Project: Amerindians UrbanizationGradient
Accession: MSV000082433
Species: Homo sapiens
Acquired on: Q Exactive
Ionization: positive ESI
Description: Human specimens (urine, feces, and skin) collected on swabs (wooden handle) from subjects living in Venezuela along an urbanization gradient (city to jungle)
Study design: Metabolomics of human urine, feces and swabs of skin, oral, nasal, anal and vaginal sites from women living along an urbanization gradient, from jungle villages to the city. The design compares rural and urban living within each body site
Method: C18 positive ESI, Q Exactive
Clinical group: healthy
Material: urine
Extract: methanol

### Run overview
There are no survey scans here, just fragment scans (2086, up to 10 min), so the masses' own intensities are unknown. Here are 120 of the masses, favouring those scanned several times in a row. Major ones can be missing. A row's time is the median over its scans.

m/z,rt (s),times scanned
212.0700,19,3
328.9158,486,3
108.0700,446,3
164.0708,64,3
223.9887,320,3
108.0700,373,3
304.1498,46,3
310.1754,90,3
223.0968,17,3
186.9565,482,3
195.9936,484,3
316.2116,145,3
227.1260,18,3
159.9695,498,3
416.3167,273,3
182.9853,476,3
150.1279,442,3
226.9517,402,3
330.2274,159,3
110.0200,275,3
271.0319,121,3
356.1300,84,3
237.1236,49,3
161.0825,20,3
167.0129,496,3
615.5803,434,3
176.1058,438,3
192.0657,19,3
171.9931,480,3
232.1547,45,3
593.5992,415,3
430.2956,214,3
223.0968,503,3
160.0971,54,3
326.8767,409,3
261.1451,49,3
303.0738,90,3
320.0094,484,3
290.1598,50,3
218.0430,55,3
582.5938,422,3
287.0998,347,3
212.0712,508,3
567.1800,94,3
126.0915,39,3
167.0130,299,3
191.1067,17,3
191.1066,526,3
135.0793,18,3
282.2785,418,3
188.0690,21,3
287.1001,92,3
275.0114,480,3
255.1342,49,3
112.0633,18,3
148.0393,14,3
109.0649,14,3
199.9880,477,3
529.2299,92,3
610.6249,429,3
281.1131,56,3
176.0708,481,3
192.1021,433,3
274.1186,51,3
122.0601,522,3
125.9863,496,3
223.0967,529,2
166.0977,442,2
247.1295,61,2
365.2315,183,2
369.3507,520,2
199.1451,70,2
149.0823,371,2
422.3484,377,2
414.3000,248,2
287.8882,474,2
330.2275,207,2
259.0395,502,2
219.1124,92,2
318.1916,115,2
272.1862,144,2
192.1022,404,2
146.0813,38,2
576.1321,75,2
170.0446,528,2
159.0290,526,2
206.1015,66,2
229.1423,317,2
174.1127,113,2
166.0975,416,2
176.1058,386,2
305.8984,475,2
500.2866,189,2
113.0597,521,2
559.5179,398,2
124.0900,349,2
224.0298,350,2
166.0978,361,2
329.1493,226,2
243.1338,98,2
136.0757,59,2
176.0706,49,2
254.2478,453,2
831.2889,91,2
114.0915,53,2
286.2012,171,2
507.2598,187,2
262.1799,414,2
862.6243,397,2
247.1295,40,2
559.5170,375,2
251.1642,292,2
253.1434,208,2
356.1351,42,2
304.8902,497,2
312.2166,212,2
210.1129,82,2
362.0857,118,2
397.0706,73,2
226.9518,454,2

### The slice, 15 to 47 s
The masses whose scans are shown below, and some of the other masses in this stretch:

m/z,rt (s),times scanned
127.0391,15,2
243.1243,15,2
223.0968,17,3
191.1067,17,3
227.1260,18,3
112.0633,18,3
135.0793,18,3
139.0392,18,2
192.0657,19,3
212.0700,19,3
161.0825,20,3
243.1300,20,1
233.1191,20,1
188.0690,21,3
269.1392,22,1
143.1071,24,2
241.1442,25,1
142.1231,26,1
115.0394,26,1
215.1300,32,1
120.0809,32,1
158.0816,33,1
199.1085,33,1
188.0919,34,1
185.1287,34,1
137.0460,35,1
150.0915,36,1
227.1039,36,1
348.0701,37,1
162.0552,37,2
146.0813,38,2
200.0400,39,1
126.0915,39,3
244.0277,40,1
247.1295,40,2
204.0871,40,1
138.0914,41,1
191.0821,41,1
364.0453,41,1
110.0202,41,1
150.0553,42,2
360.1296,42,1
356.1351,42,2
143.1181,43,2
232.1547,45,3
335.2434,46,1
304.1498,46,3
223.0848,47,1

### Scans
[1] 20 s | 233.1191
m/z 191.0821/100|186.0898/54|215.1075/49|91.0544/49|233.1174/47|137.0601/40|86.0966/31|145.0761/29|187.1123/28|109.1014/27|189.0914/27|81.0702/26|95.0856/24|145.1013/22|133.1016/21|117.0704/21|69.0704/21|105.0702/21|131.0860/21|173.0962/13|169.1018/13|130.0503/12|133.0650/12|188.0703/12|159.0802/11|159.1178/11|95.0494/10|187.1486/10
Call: Precursor loses H2O to 215.1075, C2H2O3 to 159.1178. Small ions: 169.1018 C13H13+, 159.1178 C12H15+, 145.1013 C11H13+, 133.1016 C10H13+, 131.0860 C10H11+, 117.0704 C9H9+, 109.1014 C8H13+, 105.0702 C8H9+, 95.0856 C7H11+, 95.0494 C6H7O+, 91.0544 C7H7+, 81.0702 C6H9+, 69.0704 C5H9+. No confident formula. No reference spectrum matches.

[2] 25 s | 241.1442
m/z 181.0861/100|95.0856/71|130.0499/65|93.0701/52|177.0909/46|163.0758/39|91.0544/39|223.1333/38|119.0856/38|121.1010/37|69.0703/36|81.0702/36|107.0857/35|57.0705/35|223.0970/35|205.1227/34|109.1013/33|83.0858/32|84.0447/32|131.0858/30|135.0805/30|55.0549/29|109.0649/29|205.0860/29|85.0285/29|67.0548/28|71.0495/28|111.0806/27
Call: Ion C13H21O4+, likely [M+H]+ of C13H20O4; structure open.
Peaks: 223.1333 C13H19O3+ | 205.1227 C13H17O2+ | 181.0861 C10H13O3+ | 177.0909 C11H13O2+ | 163.0758 C10H11O2+ | 135.0805 C9H11O+ | 131.0858 C10H11+ | 121.1010 C9H13+ | 119.0856 C9H11+ | 111.0806 C7H11O+ | 109.1013 C8H13+ | 109.0649 C7H9O+ | 107.0857 C8H11+ | 95.0856 C7H11+ | 93.0701 C7H9+ | 91.0544 C7H7+ | 85.0285 C4H5O2+ | 83.0858 C6H11+ | 81.0702 C6H9+ | 71.0495 C4H7O+ | 69.0703 C5H9+ | 67.0548 C5H7+ | 57.0705 C4H9+ | 55.0549 C4H7+

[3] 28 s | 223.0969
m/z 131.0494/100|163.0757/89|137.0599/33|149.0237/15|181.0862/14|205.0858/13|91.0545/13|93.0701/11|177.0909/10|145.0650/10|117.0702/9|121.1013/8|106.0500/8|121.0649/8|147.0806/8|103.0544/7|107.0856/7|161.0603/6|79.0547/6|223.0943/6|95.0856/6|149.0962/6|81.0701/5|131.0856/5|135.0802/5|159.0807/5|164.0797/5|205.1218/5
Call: Composition C12H15O4+; not identified further.
Peaks: 223.0943 C12H15O4+ (precursor) | 205.0858 C12H13O3+ | 181.0862 C10H13O3+ | 177.0909 C11H13O2+ | 163.0757 C10H11O2+ | 161.0603 C10H9O2+ | 159.0807 C11H11O+ | 149.0962 C10H13O+ | 149.0237 C8H5O3+ | 147.0806 C10H11O+ | 145.0650 C10H9O+ | 137.0599 C8H9O2+ | 135.0802 C9H11O+ | 131.0856 C10H11+ | 131.0494 C9H7O+ | 121.1013 C9H13+ | 121.0649 C8H9O+ | 117.0702 C9H9+ | 107.0856 C8H11+ | 103.0544 C8H7+ | 95.0856 C7H11+ | 93.0701 C7H9+ | 91.0545 C7H7+ | 81.0701 C6H9+ | 79.0547 C6H7+

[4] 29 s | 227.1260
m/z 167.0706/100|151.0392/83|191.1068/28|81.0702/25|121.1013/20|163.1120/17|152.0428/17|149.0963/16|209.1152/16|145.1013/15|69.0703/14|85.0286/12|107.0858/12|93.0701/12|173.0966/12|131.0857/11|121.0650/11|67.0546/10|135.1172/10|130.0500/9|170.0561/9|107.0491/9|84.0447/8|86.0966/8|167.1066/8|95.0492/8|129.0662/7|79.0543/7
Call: Composition C12H19O4+; not identified further.
Peaks: 191.1068 C12H15O2+ | 173.0966 C12H13O+ | 167.1066 C10H15O2+ | 167.0706 C9H11O3+ | 163.1120 C11H15O+ | 149.0963 C10H13O+ | 145.1013 C11H13+ | 135.1172 C10H15+ | 131.0857 C10H11+ | 121.1013 C9H13+ | 121.0650 C8H9O+ | 107.0858 C8H11+ | 107.0491 C7H7O+ | 95.0492 C6H7O+ | 93.0701 C7H9+ | 85.0286 C4H5O2+ | 81.0702 C6H9+ | 79.0543 C6H7+ | 69.0703 C5H9+ | 67.0546 C5H7+

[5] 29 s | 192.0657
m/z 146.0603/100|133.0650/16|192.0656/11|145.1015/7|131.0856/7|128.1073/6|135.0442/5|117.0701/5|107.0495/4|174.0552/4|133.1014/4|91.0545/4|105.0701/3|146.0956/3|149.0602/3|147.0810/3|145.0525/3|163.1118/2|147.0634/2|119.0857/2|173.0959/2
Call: Ion C10H10NO3+, likely [M+H]+ of C10H9NO3; structure open.
Possible structures for C10H9NO3 [M+H]+ (probability): 5-hydroxyindole-3-acetic acid, O=C(O)Cc1c[nH]c2ccc(O)cc12 0.11 | (2-oxo-2,3-dihydro-1H-indol-3-yl)acetic acid, O=C(O)CC1C(O)=Nc2ccccc21 0.04 | other 0.85
Peaks: 192.0656 C10H10NO3+ (precursor) | 174.0552 C10H8NO2+ | 146.0603 C9H8NO+ | 135.0442 C8H7O2+ | 133.0650 C9H9O+ | 117.0701 C9H9+ | 107.0495 C7H7O+

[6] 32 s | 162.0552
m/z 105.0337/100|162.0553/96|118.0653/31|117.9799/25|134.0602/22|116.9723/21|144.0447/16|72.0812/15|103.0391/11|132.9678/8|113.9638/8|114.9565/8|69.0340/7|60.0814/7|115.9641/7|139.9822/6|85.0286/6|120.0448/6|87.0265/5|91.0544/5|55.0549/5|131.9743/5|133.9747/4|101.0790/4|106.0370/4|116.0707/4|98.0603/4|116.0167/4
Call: Composition C9H8NO2+; not identified further.
Possible structures (probability): Hippuric acid, O=C(O)CNC(=O)c1ccccc1 as [M+H-H2O]+ 0.08 | 2-phenyloxazol-5(4H)-one, O=C1CN=C(c2ccccc2)O1 as [M+H]+ 0.06 | other 0.86
Peaks: 162.0553 C9H8NO2+ (precursor) | 144.0447 C9H6NO+ | 134.0602 C8H8NO+ | 120.0448 C7H6NO+ | 118.0653 C8H8N+ | 105.0337 C7H5O+ | 91.0544 C7H7+ | 85.0286 C4H5O2+ | 69.0340 C4H5O+

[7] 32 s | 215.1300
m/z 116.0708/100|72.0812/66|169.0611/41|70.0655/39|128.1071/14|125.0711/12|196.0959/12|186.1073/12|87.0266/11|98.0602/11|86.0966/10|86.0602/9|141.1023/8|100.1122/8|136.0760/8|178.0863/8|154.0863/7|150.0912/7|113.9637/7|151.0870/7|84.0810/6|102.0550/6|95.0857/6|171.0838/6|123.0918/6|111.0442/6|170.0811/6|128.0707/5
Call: Small ions: 123.0918 C7H11N2+, 100.1122 C6H14N+, 95.0857 C7H11+, 86.0966 C5H12N+, 84.0810 C5H10N+, 72.0812 C4H10N+, 70.0655 C4H8N+. No confident formula. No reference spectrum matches.

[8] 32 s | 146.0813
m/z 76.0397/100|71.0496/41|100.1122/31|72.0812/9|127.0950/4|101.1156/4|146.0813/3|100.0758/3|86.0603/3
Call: Composition C6H12NO3+; not identified further. Class: Carboxylic acids and derivatives.
Peaks: 146.0813 C6H12NO3+ (precursor) | 76.0397 C2H6NO2+ | 72.0812 C4H10N+ | 71.0496 C4H7O+

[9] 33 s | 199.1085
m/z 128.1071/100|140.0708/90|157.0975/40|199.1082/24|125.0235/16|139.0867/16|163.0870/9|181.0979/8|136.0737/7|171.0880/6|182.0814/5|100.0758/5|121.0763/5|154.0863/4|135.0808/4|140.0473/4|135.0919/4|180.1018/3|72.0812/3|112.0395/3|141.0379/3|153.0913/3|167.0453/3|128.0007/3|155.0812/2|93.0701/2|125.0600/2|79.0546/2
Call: Composition C9H15N2O3+; not identified further. This scan alone may not settle the call.
Peaks: 199.1082 C9H15N2O3+ (precursor) | 182.0814 C9H12NO3+ | 181.0979 C9H13N2O2+ | 163.0870 C9H11N2O+ | 157.0975 C7H13N2O2+ | 154.0863 C8H12NO2+ | 140.0708 C7H10NO2+ | 139.0867 C7H11N2O+ | 128.1071 C7H14NO+ | 125.0235 C6H5O3+ | 121.0763 C7H9N2+ | 100.0758 C5H10NO+

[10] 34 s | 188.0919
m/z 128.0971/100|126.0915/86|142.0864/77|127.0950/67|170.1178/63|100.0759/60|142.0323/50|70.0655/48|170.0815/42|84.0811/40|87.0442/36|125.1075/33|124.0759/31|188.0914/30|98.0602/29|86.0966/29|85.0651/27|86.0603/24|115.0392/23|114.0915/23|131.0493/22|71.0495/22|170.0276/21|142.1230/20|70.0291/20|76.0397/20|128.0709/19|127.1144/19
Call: Ion C8H14NO4+, likely [M+H]+ of C8H13NO4; structure open.
Possible structures for C8H13NO4 [M+H]+ (probability): 6-acetamido-2-oxohexanoic acid, CC(=O)NCCCCC(=O)C(=O)O 0.14 | other 0.86
Peaks: 188.0914 C8H14NO4+ (precursor) | 170.0815 C8H12NO3+ | 142.0864 C7H12NO2+ | 128.0709 C6H10NO2+ | 126.0915 C7H12NO+ | 124.0759 C7H10NO+ | 115.0392 C5H7O3+ | 114.0915 C6H12NO+ | 100.0759 C5H10NO+ | 98.0602 C5H8NO+ | 87.0442 C4H7O2+ | 86.0966 C5H12N+ | 86.0603 C4H8NO+ | 85.0651 C5H9O+ | 84.0811 C5H10N+ | 76.0397 C2H6NO2+ | 71.0495 C4H7O+ | 70.0655 C4H8N+ | 70.0291 C3H4NO+

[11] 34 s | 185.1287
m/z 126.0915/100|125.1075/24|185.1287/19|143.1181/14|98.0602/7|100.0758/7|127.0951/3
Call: Composition C9H17N2O2+; not identified further.
Peaks: 185.1287 C9H17N2O2+ (precursor) | 143.1181 C7H15N2O+ | 126.0915 C7H12NO+ | 125.1075 C7H13N2+ | 100.0758 C5H10NO+ | 98.0602 C5H8NO+

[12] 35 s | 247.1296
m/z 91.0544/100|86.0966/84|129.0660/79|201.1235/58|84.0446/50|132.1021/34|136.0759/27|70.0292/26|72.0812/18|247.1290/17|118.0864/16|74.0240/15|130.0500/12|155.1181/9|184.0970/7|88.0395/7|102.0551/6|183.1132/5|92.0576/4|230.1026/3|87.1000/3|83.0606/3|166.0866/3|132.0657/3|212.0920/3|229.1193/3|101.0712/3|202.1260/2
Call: Ion C10H19N2O5+, likely [M+H]+ of C10H18N2O5; structure open.
Possible structures for C10H18N2O5 [M+H]+ (probability): Asp-Ile, CCC(C)C(NC(=O)C(N)CC(=O)O)C(=O)O 0.07 | beta-Asp-Ile, CCC(C)C(NC(=O)CC(N)C(=O)O)C(=O)O 0.03 | beta-Aspartylleucine, CC(C)CC(NC(=O)CC(N)C(=O)O)C(=O)O 0.03 | other 0.87
Peaks: 247.1290 C10H19N2O5+ (precursor) | 201.1235 C9H17N2O3+ | 184.0970 C9H14NO3+ | 183.1132 C9H15N2O2+ | 155.1181 C8H15N2O+ | 136.0759 C8H10NO+ | 132.1021 C6H14NO2+ | 130.0500 C5H8NO3+ | 129.0660 C5H9N2O2+ | 118.0864 C5H12NO2+ | 102.0551 C4H8NO2+ | 91.0544 C7H7+ | 88.0395 C3H6NO2+ | 86.0966 C5H12N+ | 84.0446 C4H6NO+ | 74.0240 C2H4NO2+ | 72.0812 C4H10N+ | 70.0292 C3H4NO+

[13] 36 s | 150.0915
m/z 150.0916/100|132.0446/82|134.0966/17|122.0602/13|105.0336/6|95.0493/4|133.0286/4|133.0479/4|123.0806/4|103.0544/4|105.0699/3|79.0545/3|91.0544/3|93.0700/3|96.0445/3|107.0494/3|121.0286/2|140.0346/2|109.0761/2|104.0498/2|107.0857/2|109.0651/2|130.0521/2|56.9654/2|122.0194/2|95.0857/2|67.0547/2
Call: Composition C9H12NO+; not identified further.

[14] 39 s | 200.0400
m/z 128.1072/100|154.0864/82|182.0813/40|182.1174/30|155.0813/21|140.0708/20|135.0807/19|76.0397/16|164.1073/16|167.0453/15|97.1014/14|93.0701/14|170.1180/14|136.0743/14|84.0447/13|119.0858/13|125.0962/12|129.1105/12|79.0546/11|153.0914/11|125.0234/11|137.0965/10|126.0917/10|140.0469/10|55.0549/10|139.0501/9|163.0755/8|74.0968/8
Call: Small ions: 55.0549 C4H7+. No confident formula. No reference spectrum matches.

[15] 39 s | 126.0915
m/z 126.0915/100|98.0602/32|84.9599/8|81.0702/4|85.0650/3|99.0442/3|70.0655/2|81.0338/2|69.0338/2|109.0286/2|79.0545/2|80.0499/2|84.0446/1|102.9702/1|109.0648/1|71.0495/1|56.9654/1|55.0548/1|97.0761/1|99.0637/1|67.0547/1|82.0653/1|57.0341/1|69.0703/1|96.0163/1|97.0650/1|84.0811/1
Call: Composition C7H12NO+; not identified further. Possibly formed in the source.
Peaks: 126.0915 C7H12NO+ (precursor) | 98.0602 C5H8NO+ | 85.0650 C5H9O+ | 84.0446 C4H6NO+ | 81.0702 C6H9+ | 81.0338 C5H5O+ | 80.0499 C5H6N+ | 79.0545 C6H7+ | 70.0655 C4H8N+ | 69.0338 C4H5O+

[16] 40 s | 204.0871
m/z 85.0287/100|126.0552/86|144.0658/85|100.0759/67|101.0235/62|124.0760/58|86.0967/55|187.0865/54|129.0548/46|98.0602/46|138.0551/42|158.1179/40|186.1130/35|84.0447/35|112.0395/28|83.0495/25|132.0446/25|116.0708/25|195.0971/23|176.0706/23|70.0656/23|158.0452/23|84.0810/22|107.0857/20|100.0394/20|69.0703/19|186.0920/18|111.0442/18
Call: Ion C8H14NO5+, likely [M+H]+ of C8H13NO5; structure open.
Peaks: 158.0452 C6H8NO4+ | 144.0658 C6H10NO3+ | 138.0551 C7H8NO2+ | 132.0446 C8H6NO+ | 129.0548 C6H9O3+ | 126.0552 C6H8NO2+ | 124.0760 C7H10NO+ | 116.0708 C5H10NO2+ | 112.0395 C5H6NO2+ | 111.0442 C6H7O2+ | 101.0235 C4H5O3+ | 100.0759 C5H10NO+ | 100.0394 C4H6NO2+ | 98.0602 C5H8NO+ | 86.0967 C5H12N+ | 85.0287 C4H5O2+ | 84.0810 C5H10N+ | 84.0447 C4H6NO+ | 83.0495 C5H7O+ | 70.0656 C4H8N+ | 69.0703 C5H9+

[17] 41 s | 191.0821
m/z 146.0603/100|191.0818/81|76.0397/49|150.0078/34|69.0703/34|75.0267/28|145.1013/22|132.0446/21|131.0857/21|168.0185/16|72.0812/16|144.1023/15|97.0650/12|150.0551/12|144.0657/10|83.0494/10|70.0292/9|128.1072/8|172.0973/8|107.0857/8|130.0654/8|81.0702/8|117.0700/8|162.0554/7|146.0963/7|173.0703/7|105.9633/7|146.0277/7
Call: Ion formula probably C10H11N2O2+.
Possible structures (probability): Quinoline-3-carboxylic acid, O=C(O)c1cnc2ccccc2c1 as [M+NH4]+ 0.11 | 2-(5-hydroxy-2H-indol-3-yl)acetamide, NC(=O)CC1=c2cc(O)ccc2=NC1 as [M+H]+ 0.05 | other 0.84
Peaks: 191.0818 C10H11N2O2+ (precursor) | 173.0703 C10H9N2O+ | 162.0554 C9H8NO2+ | 150.0551 C8H8NO2+ | 146.0603 C9H8NO+ | 132.0446 C8H6NO+ | 130.0654 C9H8N+ | 117.0700 C9H9+ | 107.0857 C8H11+ | 97.0650 C6H9O+ | 83.0494 C5H7O+ | 81.0702 C6H9+ | 76.0397 C2H6NO2+ | 70.0292 C3H4NO+

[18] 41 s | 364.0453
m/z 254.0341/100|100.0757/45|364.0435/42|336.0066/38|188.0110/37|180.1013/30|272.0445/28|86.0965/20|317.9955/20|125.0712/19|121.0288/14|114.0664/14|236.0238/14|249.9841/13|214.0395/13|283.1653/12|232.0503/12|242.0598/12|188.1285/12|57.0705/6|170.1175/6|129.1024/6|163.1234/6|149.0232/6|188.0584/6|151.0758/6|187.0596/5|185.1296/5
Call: Small ions: 163.1234 C10H15N2+, 125.0712 C6H9N2O+, 86.0965 C5H12N+, 57.0705 C4H9+. No confident formula. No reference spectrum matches.

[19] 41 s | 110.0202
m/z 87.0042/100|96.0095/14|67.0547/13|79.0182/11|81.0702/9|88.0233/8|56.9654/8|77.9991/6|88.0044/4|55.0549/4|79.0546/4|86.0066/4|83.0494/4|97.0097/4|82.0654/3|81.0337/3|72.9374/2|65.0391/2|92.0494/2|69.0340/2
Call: No confident formula. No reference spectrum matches.

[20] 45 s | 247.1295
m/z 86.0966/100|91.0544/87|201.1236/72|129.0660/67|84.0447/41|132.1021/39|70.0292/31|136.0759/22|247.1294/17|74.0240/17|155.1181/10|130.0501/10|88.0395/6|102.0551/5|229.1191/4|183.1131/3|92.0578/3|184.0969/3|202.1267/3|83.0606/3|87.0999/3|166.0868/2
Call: Ion C10H19N2O5+, likely [M+H]+ of C10H18N2O5; structure open.
Possible structures for C10H18N2O5 [M+H]+ (probability): Asp-Ile, CCC(C)C(NC(=O)C(N)CC(=O)O)C(=O)O 0.07 | beta-Asp-Ile, CCC(C)C(NC(=O)CC(N)C(=O)O)C(=O)O 0.03 | beta-Aspartylleucine, CC(C)CC(NC(=O)CC(N)C(=O)O)C(=O)O 0.03 | other 0.87
Peaks: 247.1294 C10H19N2O5+ (precursor) | 201.1236 C9H17N2O3+ | 155.1181 C8H15N2O+ | 136.0759 C8H10NO+ | 132.1021 C6H14NO2+ | 130.0501 C5H8NO3+ | 129.0660 C5H9N2O2+ | 102.0551 C4H8NO2+ | 91.0544 C7H7+ | 88.0395 C3H6NO2+ | 86.0966 C5H12N+ | 84.0447 C4H6NO+ | 74.0240 C2H4NO2+ | 70.0292 C3H4NO+

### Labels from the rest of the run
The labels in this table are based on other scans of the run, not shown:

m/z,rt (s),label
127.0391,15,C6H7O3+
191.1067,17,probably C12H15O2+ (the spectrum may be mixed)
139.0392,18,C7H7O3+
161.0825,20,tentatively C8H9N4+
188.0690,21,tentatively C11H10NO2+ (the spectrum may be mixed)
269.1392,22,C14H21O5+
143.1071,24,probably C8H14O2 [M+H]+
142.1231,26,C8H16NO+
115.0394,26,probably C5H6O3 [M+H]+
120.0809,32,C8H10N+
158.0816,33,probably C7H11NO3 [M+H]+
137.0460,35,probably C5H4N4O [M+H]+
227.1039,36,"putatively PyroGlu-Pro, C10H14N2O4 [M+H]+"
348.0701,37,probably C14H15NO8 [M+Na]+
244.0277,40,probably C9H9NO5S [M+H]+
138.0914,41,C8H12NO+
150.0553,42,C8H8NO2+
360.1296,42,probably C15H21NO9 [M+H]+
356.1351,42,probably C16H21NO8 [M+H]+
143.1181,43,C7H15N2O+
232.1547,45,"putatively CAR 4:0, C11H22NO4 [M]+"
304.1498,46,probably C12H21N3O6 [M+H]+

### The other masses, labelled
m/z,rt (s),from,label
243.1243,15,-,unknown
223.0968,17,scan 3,C12H15O4+
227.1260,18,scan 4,C12H19O4+
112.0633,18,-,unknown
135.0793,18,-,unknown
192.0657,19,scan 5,probably C10H9NO3 [M+H]+
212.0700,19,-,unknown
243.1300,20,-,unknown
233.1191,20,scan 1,unknown
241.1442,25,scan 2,probably C13H20O4 [M+H]+
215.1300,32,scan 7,unknown
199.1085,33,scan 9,probably C9H15N2O3+
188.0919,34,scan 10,probably C8H13NO4 [M+H]+
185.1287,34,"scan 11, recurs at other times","C9H17N2O2+ (perhaps background, or a peak's tail)"
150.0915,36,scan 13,probably C9H12NO+
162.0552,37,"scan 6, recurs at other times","C9H8NO2+ (perhaps background, or a peak's tail)"
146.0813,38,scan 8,C6H12NO3+
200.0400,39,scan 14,unknown
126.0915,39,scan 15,C7H12NO+
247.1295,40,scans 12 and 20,probably C10H18N2O5 [M+H]+
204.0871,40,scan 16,probably C8H13NO5 [M+H]+
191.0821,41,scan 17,tentatively C10H11N2O2+
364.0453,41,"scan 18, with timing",probably [M+K]+ of the molecule that gives 348.0701 (C14H15NO8)
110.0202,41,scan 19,unknown
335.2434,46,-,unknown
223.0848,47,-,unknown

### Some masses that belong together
- At 37 s, 2 masses probably come from one molecule, C14H15NO8: 348.0701 [M+Na]+ and 364.0453 [M+K]+.